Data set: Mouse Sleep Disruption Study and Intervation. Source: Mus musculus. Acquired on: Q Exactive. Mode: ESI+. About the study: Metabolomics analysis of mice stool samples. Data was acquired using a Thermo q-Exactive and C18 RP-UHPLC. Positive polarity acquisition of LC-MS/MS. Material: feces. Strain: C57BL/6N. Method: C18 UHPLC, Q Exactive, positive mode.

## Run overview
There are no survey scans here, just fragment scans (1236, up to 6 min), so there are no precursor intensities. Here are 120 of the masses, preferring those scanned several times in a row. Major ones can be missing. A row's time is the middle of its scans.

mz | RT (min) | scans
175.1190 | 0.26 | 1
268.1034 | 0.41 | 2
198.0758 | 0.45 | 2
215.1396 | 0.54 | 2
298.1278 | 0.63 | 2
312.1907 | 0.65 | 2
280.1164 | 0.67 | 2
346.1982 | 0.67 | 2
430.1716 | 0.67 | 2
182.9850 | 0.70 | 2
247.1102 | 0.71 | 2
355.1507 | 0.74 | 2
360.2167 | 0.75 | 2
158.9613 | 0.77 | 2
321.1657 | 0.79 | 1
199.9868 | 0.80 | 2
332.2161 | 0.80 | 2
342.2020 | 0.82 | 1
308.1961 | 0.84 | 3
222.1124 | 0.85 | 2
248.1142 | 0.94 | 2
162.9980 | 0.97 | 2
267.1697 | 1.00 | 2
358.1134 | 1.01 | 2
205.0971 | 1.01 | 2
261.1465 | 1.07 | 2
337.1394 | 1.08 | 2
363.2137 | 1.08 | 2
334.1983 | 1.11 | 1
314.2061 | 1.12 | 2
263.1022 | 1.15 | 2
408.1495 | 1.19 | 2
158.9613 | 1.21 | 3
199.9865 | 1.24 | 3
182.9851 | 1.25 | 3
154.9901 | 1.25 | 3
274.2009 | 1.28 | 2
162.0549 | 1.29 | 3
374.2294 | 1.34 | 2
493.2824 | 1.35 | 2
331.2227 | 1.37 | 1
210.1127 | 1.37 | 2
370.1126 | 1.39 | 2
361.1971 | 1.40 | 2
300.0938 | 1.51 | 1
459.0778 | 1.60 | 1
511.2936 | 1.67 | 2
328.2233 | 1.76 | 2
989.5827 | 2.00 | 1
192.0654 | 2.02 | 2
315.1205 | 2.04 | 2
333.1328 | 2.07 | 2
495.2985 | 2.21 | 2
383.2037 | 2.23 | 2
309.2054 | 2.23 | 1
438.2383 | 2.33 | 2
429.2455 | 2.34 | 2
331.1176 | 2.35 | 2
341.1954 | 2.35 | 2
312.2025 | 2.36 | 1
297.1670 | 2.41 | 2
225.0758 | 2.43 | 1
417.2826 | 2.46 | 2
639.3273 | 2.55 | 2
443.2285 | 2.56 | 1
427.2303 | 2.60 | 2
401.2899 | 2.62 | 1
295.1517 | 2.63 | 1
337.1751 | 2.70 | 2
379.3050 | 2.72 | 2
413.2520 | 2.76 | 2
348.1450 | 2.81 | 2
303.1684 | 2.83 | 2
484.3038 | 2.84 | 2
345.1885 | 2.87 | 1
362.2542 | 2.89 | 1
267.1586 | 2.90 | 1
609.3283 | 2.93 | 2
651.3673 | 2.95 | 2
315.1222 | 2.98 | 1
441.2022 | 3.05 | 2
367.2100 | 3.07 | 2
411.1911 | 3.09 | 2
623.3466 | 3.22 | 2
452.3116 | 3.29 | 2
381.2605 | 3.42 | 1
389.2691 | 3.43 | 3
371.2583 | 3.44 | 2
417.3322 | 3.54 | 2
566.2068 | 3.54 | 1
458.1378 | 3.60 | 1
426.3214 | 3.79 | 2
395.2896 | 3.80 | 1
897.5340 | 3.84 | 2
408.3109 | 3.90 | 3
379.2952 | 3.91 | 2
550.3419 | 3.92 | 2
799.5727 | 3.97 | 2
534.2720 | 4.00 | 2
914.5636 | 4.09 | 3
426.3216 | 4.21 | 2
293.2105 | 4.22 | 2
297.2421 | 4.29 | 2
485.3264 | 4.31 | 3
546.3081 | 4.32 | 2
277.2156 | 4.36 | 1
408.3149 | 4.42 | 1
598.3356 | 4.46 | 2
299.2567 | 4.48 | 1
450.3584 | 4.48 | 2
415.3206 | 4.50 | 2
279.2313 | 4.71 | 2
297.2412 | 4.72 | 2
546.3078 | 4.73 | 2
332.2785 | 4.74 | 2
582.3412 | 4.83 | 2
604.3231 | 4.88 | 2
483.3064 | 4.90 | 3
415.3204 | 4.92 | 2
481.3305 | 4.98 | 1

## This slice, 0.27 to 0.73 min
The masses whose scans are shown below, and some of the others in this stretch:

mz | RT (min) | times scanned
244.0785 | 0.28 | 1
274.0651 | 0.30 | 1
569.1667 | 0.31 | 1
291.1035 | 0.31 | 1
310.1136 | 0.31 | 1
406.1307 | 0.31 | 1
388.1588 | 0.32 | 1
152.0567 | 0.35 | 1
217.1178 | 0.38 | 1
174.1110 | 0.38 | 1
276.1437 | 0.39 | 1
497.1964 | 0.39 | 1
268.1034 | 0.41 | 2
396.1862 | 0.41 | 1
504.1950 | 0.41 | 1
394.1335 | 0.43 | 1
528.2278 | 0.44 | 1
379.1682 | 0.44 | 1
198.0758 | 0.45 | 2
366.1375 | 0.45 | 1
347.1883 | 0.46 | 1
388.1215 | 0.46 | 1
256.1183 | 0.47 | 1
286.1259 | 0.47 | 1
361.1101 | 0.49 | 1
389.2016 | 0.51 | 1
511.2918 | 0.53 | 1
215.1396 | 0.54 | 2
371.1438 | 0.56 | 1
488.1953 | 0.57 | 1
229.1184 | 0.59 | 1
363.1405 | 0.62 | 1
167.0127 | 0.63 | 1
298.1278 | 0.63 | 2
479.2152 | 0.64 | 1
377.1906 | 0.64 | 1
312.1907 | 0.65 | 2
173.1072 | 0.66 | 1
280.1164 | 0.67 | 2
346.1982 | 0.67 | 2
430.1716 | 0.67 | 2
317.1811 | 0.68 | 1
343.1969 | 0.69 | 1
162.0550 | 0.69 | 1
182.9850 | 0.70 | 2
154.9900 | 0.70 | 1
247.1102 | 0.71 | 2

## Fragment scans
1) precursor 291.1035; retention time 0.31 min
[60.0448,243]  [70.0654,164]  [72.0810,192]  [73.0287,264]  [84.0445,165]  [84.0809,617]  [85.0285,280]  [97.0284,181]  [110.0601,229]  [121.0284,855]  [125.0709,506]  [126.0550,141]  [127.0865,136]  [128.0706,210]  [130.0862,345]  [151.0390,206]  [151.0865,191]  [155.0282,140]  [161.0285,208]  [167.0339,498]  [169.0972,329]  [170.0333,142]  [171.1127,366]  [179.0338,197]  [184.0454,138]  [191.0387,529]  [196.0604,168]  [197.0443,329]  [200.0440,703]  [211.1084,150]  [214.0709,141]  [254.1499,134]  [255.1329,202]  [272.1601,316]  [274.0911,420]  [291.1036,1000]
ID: Small ions: 85.0285 C4H5O2+, 84.0809 C5H10N+, 84.0445 C4H6NO+, 73.0287 C3H5O2+, 72.0810 C4H10N+, 70.0654 C4H8N+, 60.0448 C2H6NO+. Commonly read as 84.0809 (lysine or pipecolate immonium), 84.0445 (glutamate or glutamine fragment), 70.0654 (proline immonium), though other structures fit. No formula scored well. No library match.

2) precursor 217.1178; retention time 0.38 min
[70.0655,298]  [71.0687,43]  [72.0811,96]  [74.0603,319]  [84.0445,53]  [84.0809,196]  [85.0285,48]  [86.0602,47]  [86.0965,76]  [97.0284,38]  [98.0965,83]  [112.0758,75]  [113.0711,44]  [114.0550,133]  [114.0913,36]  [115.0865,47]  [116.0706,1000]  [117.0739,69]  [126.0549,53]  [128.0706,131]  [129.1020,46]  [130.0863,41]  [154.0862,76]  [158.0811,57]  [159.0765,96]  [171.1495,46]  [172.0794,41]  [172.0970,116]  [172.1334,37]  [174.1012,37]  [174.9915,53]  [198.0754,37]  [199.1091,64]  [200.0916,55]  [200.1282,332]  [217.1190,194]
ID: C9H17N2O4+; most likely C9H16N2O4 as [M+H]+. No structure assigned. Confidence 0.98.
Peak assignments:
  70.0655: C4H8N+
  72.0811: C4H10N+
  74.0603: C3H8NO+
  84.0445: C4H6NO+
  84.0809: C5H10N+
  85.0285: C4H5O2+
  86.0602: C4H8NO+
  86.0965: C5H12N+
  98.0965: C6H12N+
  112.0758: C6H10NO+
  113.0711: C5H9N2O+
  114.0550: C5H8NO2+
  115.0865: C5H11N2O+
  116.0706: C5H10NO2+
  126.0549: C6H8NO2+
  128.0706: C6H10NO2+
  129.1020: C6H13N2O+
  130.0863: C6H12NO2+
  154.0862: C8H12NO2+
  158.0811: C7H12NO3+
  159.0765: C6H11N2O3+
  172.0970: C8H14NO3+
  200.0916: C9H14NO4+
  217.1190: precursor
Possible structures for C9H16N2O4 [M+H]+ (probability):
  H-thr-pro-oh, CC(O)C(N)C(=O)N1CCCC1C(=O)O 46%
  not listed 54%

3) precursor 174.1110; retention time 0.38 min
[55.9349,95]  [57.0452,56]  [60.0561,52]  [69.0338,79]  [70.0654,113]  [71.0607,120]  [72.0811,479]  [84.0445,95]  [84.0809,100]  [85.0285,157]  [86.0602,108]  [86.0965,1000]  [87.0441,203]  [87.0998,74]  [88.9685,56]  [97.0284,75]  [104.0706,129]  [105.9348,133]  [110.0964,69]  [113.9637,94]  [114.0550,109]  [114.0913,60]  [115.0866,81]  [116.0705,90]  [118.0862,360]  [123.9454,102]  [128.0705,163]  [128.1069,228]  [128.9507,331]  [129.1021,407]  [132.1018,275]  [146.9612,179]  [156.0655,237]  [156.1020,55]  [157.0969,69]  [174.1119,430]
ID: C8H16NO3+; most likely C8H15NO3 as [M+H]+. No structure assigned. Confidence 0.95.
Peak assignments:
  69.0338: C4H5O+
  70.0654: C4H8N+
  72.0811: C4H10N+
  84.0445: C4H6NO+
  84.0809: C5H10N+
  85.0285: C4H5O2+
  86.0602: C4H8NO+
  86.0965: C5H12N+
  87.0441: C4H7O2+
  97.0284: C5H5O2+
  104.0706: C4H10NO2+
  110.0964: C7H12N+
  114.0550: C5H8NO2+
  114.0913: C6H12NO+
  116.0705: C5H10NO2+
  118.0862: C5H12NO2+
  128.0705: C6H10NO2+
  128.1069: C7H14NO+
  132.1018: C6H14NO2+
  156.1020: C8H14NO2+
  174.1119: precursor

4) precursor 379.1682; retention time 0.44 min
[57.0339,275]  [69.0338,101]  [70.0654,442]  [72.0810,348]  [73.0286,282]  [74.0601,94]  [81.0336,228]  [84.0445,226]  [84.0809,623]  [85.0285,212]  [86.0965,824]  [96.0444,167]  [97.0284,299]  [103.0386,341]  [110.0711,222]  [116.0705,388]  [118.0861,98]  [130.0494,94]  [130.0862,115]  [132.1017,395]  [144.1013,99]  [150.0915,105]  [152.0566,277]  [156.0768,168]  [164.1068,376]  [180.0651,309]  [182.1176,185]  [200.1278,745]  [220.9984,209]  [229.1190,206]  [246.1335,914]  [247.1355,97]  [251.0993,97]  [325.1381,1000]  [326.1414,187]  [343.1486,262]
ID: C15H27N2O9+; most likely C15H26N2O9 as [M+H]+. No structure assigned. Confidence 0.92.
Peak assignments:
  57.0339: C3H5O+
  69.0338: C4H5O+
  70.0654: C4H8N+
  72.0810: C4H10N+
  73.0286: C3H5O2+
  74.0601: C3H8NO+
  81.0336: C5H5O+
  84.0445: C4H6NO+
  84.0809: C5H10N+
  85.0285: C4H5O2+
  86.0965: C5H12N+
  96.0444: C5H6NO+
  97.0284: C5H5O2+
  103.0386: C4H7O3+
  116.0705: C5H10NO2+
  118.0861: C5H12NO2+
  130.0494: C5H8NO3+
  130.0862: C6H12NO2+
  132.1017: C6H14NO2+
  144.1013: C7H14NO2+
  150.0915: C9H12NO+
  164.1068: C10H14NO+
  180.0651: C9H10NO3+
  182.1176: C10H16NO2+
  200.1278: C10H18NO3+
  229.1190: C10H17N2O4+
  246.1335: C11H20NO5+
  325.1381: C15H21N2O6+
  343.1486: C15H23N2O7+

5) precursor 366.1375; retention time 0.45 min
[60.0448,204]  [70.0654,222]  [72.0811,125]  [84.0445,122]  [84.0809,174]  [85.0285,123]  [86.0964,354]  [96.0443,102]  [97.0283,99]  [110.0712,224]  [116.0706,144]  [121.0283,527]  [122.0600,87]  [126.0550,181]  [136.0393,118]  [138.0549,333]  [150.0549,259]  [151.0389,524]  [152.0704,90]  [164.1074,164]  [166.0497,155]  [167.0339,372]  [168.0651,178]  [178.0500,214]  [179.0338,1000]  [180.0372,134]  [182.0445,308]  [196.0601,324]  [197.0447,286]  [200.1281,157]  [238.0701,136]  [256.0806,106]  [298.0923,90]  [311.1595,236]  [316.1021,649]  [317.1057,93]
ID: Tentatively N-acetyl-9-O-acetyl-2-O-methyl-alpha-neuraminic acid, COC1(C(=O)O)CC(O)C(NC(C)=O)C(C(O)C(O)COC(C)=O)O1 or a related isomer (C14H23NO10, [M+H]+). Confidence 0.50.
Peak assignments:
  60.0448: C2H6NO+
  70.0654: C4H8N+
  72.0811: C4H10N+
  84.0445: C4H6NO+
  84.0809: C5H10N+
  85.0285: C4H5O2+
  86.0964: C5H12N+
  96.0443: C5H6NO+
  97.0283: C5H5O2+
  116.0706: C5H10NO2+
  121.0283: C7H5O2+
  122.0600: C7H8NO+
  126.0550: C6H8NO2+
  136.0393: C7H6NO2+
  138.0549: C7H8NO2+
  150.0549: C8H8NO2+
  151.0389: C8H7O3+
  152.0704: C8H10NO2+
  164.1074: C10H14NO+
  166.0497: C8H8NO3+
  167.0339: C8H7O4+
  168.0651: C8H10NO3+
  178.0500: C9H8NO3+
  179.0338: C9H7O4+
  182.0445: C8H8NO4+
  196.0601: C9H10NO4+
  197.0447: C9H9O5+
  200.1281: C10H18NO3+
  238.0701: C11H12NO5+
  256.0806: C11H14NO6+
  298.0923: C13H16NO7+
  316.1021: C13H18NO8+
Possible structures for C14H23NO10 [M+H]+ (probability):
  N-acetyl-9-O-acetyl-2-O-methyl-alpha-neuraminic acid, COC1(C(=O)O)CC(O)C(NC(C)=O)C(C(O)C(O)COC(C)=O)O1 35%
  COC(COC(C)=O)C(O)C1OC(O)(C(=O)O)CC(O)C1NC(C)=O 7%
  COC1(C(=O)O)CC(OC(C)=O)C(NC(C)=O)C(C(O)C(O)CO)O1 5%
  COC(CO)C(O)C1OC(O)(C(=O)O)CC(OC(C)=O)C1NC(C)=O 3%
  not listed 50%

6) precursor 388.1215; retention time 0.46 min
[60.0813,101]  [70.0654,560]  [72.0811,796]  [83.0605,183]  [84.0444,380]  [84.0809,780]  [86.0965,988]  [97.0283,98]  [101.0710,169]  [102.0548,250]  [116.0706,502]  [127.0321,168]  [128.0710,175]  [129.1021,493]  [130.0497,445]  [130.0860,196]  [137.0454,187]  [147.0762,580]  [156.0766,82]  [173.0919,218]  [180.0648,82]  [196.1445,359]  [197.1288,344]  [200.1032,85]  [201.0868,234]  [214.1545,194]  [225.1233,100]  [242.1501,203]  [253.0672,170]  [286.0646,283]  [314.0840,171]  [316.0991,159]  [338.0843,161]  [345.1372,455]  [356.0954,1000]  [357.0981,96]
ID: Appears at about the same time as scan 5, and together they fit one molecule, C14H23NO10, as [M+H]+ there and [M+Na]+ here. That would make the ion C14H23NNaO10+.
Peak assignments:
  60.0813: C3H10N+
  70.0654: C4H8N+
  72.0811: C4H10N+
  84.0444: C4H6NO+
  84.0809: C5H10N+
  86.0965: C5H12N+
  97.0283: C5H5O2+
  102.0548: C4H8NO2+
  116.0706: C5H10NO2+
  128.0710: C6H10NO2+
  130.0497: C5H8NO3+
  130.0860: C6H12NO2+
  137.0454: C4H9O5+
  180.0648: C9H10NO3+
  200.1032: C11H15NNaO+
  253.0672: C10H14NaO6+
  314.0840: C11H17NNaO8+
  316.0991: C11H19NNaO8+
  356.0954: C13H19NNaO9+

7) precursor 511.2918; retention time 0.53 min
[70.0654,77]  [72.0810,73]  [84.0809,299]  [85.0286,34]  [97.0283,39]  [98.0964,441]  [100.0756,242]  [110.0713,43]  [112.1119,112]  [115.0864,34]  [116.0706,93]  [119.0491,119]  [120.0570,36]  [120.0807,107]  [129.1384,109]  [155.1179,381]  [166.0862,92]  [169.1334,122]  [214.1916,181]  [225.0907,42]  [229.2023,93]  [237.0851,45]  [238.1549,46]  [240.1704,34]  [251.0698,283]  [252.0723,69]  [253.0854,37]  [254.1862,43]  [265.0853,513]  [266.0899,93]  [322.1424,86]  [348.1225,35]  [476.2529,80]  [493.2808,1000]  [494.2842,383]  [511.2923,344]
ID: C28H39N4O5+; most likely C28H38N4O5 as [M+H]+. No structure assigned. Confidence 0.93.
Peak assignments:
  70.0654: C4H8N+
  72.0810: C4H10N+
  84.0809: C5H10N+
  98.0964: C6H12N+
  100.0756: C5H10NO+
  110.0713: C5H8N3+
  112.1119: C7H14N+
  116.0706: C5H10NO2+
  119.0491: C8H7O+
  120.0807: C8H10N+
  129.1384: C7H17N2+
  155.1179: C8H15N2O+
  166.0862: C9H12NO2+
  169.1334: C9H17N2O+
  214.1916: C11H24N3O+
  225.0907: C15H13O2+
  229.2023: C11H25N4O+
  238.1549: C12H20N3O2+
  251.0698: C16H11O3+
  254.1862: C13H24N3O2+
  265.0853: C17H13O3+
  476.2529: C28H34N3O4+
  493.2808: C28H37N4O4+
  511.2923: precursor

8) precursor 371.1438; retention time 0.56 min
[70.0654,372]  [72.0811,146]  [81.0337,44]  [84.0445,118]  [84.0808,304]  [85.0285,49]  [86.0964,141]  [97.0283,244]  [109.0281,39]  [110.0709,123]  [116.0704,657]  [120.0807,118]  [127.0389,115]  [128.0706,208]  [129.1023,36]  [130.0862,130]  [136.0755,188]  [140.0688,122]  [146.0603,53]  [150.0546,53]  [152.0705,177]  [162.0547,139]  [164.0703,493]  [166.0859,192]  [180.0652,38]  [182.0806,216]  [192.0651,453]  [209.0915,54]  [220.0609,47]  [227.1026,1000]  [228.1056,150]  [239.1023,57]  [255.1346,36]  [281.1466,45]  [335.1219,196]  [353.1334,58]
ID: Composition C16H23N2O8+; not identified further. Confidence 1.00.
Peak assignments:
  70.0654: C4H8N+
  72.0811: C4H10N+
  81.0337: C5H5O+
  84.0445: C4H6NO+
  84.0808: C5H10N+
  85.0285: C4H5O2+
  86.0964: C5H12N+
  97.0283: C5H5O2+
  116.0704: C5H10NO2+
  120.0807: C8H10N+
  127.0389: C6H7O3+
  128.0706: C6H10NO2+
  130.0862: C6H12NO2+
  136.0755: C8H10NO+
  146.0603: C9H8NO+
  150.0546: C8H8NO2+
  152.0705: C8H10NO2+
  162.0547: C9H8NO2+
  164.0703: C9H10NO2+
  166.0859: C9H12NO2+
  182.0806: C9H12NO3+
  192.0651: C10H10NO3+
  209.0915: C10H13N2O3+
  220.0609: C11H10NO4+
  227.1026: C10H15N2O4+
  239.1023: C11H15N2O4+
  335.1219: C16H19N2O6+
  353.1334: C16H21N2O7+

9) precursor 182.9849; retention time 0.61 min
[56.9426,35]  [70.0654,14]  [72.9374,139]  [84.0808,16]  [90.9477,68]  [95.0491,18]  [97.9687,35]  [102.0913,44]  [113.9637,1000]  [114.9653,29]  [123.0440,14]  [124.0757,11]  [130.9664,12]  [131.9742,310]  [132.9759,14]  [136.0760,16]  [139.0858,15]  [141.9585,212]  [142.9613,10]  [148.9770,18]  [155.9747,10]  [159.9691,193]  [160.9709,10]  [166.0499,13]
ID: Reads as inorganic or metal-containing ion. Confidence 0.80.

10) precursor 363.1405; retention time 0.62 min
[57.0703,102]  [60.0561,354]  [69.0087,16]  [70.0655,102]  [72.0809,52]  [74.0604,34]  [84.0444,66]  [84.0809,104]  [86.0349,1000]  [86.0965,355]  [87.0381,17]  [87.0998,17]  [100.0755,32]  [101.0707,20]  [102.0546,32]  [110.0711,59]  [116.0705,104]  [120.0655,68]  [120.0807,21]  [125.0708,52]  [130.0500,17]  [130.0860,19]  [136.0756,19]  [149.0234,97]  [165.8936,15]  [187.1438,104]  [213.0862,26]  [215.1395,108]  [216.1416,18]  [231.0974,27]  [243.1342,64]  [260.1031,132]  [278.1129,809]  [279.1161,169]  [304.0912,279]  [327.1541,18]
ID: Small ions: 120.0655 C4H10NO3+, 116.0705 C5H10NO2+, 86.0965 C5H12N+, 84.0809 C5H10N+, 84.0444 C4H6NO+, 72.0809 C4H10N+, 70.0655 C4H8N+, 57.0703 C4H9+. Commonly read as 86.0965 (leucine or isoleucine immonium), though other structures fit. No formula scored well. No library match.

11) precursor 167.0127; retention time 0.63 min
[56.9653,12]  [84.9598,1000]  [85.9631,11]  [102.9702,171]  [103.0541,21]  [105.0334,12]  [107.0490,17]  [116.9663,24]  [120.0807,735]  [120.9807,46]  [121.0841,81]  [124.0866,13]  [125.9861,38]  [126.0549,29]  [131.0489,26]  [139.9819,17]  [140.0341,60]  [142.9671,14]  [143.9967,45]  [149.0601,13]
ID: Likely calcium adduct ion: CaC5H7N2O2+. Confidence 0.86.

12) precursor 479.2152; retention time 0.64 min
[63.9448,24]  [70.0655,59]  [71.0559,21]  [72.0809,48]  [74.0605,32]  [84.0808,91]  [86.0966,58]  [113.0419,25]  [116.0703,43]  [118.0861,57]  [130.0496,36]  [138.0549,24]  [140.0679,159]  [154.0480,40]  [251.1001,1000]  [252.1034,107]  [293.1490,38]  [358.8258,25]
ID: Small ions: 118.0861 C5H12NO2+, 86.0966 C5H12N+, 84.0808 C5H10N+, 70.0655 C4H8N+. No formula scored well. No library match.

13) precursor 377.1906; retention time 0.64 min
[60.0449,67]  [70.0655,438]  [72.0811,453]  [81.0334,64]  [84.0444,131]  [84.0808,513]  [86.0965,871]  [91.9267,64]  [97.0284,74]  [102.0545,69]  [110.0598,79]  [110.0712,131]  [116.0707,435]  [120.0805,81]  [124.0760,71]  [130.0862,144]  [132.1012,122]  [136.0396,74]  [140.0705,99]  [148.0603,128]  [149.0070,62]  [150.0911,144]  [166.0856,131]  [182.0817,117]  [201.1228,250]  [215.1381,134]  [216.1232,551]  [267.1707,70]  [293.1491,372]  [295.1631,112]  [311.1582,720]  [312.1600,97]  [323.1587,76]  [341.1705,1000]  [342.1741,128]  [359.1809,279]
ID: Tentative composition C16H29N2O8+. This scan alone may not settle the call. Confidence 0.71.
Peak assignments:
  60.0449: C2H6NO+
  70.0655: C4H8N+
  72.0811: C4H10N+
  81.0334: C5H5O+
  84.0444: C4H6NO+
  84.0808: C5H10N+
  86.0965: C5H12N+
  97.0284: C5H5O2+
  102.0545: C4H8NO2+
  110.0598: C6H8NO+
  116.0707: C5H10NO2+
  120.0805: C8H10N+
  124.0760: C7H10NO+
  130.0862: C6H12NO2+
  132.1012: C6H14NO2+
  136.0396: C7H6NO2+
  140.0705: C7H10NO2+
  148.0603: C5H10NO4+
  149.0070: C4H5O6+
  150.0911: C9H12NO+
  166.0856: C9H12NO2+
  182.0817: C9H12NO3+
  201.1228: C9H17N2O3+
  215.1381: C10H19N2O3+
  216.1232: C10H18NO4+
  267.1707: C14H23N2O3+
  293.1491: C15H21N2O4+
  323.1587: C16H23N2O5+
  341.1705: C16H25N2O6+
  359.1809: C16H27N2O7+

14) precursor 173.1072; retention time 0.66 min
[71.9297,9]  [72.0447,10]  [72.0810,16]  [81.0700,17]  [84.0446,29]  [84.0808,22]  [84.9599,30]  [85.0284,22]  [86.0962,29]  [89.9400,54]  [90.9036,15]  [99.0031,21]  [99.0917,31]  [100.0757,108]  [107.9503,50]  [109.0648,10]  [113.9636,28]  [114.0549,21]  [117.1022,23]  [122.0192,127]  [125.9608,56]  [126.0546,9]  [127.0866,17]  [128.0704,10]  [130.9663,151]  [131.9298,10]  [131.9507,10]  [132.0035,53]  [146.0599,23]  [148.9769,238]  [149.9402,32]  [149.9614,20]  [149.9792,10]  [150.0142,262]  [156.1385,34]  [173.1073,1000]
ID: No formula scored well. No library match.

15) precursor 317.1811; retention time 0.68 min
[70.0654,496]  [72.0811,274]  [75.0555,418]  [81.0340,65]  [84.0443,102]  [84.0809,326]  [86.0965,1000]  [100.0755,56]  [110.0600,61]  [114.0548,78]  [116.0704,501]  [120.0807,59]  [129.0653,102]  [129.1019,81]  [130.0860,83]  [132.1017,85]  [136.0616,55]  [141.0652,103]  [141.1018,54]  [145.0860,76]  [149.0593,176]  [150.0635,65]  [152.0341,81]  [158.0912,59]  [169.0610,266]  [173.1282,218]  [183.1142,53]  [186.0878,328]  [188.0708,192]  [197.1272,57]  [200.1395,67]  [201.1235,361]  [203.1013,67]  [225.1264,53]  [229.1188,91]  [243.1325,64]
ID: C13H25N4O5+; most likely C13H24N4O5 as [M+H]+. No structure assigned. Confidence 0.80.
Peak assignments:
  70.0654: C4H8N+
  72.0811: C4H10N+
  75.0555: C2H7N2O+
  81.0340: C5H5O+
  84.0443: C4H6NO+
  84.0809: C5H10N+
  86.0965: C5H12N+
  100.0755: C5H10NO+
  110.0600: C6H8NO+
  114.0548: C5H8NO2+
  116.0704: C5H10NO2+
  120.0807: C8H10N+
  129.0653: C5H9N2O2+
  129.1019: C6H13N2O+
  130.0860: C6H12NO2+
  132.1017: C6H14NO2+
  141.0652: C6H9N2O2+
  141.1018: C7H13N2O+
  145.0860: C7H13O3+
  149.0593: C9H9O2+
  152.0341: C7H6NO3+
  169.0610: C7H9N2O3+
  173.1282: C8H17N2O2+
  186.0878: C7H12N3O3+
  188.0708: C11H10NO2+
  197.1272: C10H17N2O2+
  200.1395: C9H18N3O2+
  201.1235: C9H17N2O3+
  203.1013: C8H15N2O4+
  229.1188: C10H17N2O4+
  243.1325: C11H19N2O4+

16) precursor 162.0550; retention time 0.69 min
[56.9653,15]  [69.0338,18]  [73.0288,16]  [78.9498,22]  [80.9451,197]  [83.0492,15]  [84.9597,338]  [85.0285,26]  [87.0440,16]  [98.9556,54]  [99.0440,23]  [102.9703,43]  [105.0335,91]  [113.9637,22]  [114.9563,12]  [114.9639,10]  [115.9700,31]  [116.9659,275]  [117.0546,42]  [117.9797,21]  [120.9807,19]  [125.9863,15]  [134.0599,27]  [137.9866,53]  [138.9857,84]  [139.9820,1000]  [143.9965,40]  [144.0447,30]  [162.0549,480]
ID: Likely magnesium adduct ion: MgC3H12N3OS+. Confidence 0.56.

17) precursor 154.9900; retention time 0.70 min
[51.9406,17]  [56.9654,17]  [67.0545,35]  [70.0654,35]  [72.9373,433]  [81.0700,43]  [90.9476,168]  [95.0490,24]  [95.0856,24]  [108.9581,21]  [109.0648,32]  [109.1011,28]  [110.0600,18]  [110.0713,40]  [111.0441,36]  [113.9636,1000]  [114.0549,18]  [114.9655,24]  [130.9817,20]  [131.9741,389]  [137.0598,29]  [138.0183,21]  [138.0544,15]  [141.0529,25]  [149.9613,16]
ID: Reads as inorganic or metal-containing ion. Confidence 0.80.

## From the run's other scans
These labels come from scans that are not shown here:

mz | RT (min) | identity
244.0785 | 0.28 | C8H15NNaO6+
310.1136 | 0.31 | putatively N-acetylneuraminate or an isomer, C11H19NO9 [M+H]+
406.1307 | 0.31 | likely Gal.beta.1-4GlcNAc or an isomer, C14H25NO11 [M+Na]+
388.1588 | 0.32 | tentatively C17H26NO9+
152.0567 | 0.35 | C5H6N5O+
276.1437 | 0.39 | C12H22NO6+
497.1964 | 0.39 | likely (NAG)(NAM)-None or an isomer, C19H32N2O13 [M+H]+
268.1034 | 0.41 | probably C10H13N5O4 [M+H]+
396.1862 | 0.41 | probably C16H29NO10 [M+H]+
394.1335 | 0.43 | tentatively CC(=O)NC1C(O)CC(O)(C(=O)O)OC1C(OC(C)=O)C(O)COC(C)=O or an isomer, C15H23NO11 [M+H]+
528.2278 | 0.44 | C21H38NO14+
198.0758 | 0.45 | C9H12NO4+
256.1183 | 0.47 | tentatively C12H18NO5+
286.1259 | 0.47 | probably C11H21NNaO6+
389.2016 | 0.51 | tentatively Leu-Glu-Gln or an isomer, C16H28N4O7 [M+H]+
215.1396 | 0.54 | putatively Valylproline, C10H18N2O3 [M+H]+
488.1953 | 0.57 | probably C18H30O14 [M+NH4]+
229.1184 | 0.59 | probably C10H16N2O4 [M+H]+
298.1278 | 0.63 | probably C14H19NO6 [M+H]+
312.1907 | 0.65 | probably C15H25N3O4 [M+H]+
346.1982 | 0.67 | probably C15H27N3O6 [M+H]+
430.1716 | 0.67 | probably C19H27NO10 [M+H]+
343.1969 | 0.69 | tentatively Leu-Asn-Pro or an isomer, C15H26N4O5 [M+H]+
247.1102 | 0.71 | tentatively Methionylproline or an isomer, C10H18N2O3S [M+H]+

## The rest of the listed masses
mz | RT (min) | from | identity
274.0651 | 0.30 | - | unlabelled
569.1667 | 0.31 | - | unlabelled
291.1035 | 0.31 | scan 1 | unlabelled
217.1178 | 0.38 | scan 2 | probably C9H16N2O4 [M+H]+
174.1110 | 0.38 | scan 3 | probably C8H15NO3 [M+H]+
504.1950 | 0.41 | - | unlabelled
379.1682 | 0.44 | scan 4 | probably C15H26N2O9 [M+H]+
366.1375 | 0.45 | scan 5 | tentatively N-acetyl-9-O-acetyl-2-O-methyl-alpha-neuraminic acid or an isomer, C14H23NO10 [M+H]+
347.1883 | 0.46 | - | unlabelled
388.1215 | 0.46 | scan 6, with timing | probably [M+Na]+ of the molecule that gives 366.1375 (C14H23NO10)
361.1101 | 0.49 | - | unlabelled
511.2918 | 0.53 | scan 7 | probably C28H38N4O5 [M+H]+
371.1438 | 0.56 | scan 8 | C16H23N2O8+
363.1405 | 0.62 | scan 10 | unlabelled
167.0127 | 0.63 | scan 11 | probably a calcium adduct ion
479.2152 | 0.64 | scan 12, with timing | probably [2M+Na]+ of the molecule that gives 229.1184 (C10H16N2O4)
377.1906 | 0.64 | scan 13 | tentatively C16H29N2O8+
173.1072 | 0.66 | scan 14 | unlabelled
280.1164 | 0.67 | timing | probably [M+H-H2O]+ of the molecule that gives 298.1278 (C14H19NO6)
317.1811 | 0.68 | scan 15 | probably C13H24N4O5 [M+H]+
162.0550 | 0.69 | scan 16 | probably a magnesium adduct ion
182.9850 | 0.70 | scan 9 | probably an inorganic or metal-containing ion
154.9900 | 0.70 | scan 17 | probably an inorganic or metal-containing ion

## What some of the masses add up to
- At 0.45 min, 2 masses probably come from one molecule, tentatively N-acetyl-9-O-acetyl-2-O-methyl-alpha-neuraminic acid or an isomer (C14H23NO10): 366.1375 [M+H]+ and 388.1215 [M+Na]+.
- At 0.59 min, 2 masses probably come from one molecule, C10H16N2O4: 229.1184 [M+H]+ and 479.2152 [2M+Na]+.
- At 0.63 min, 2 masses probably come from one molecule, C14H19NO6: 298.1278 [M+H]+ and 280.1164 [M+H-H2O]+.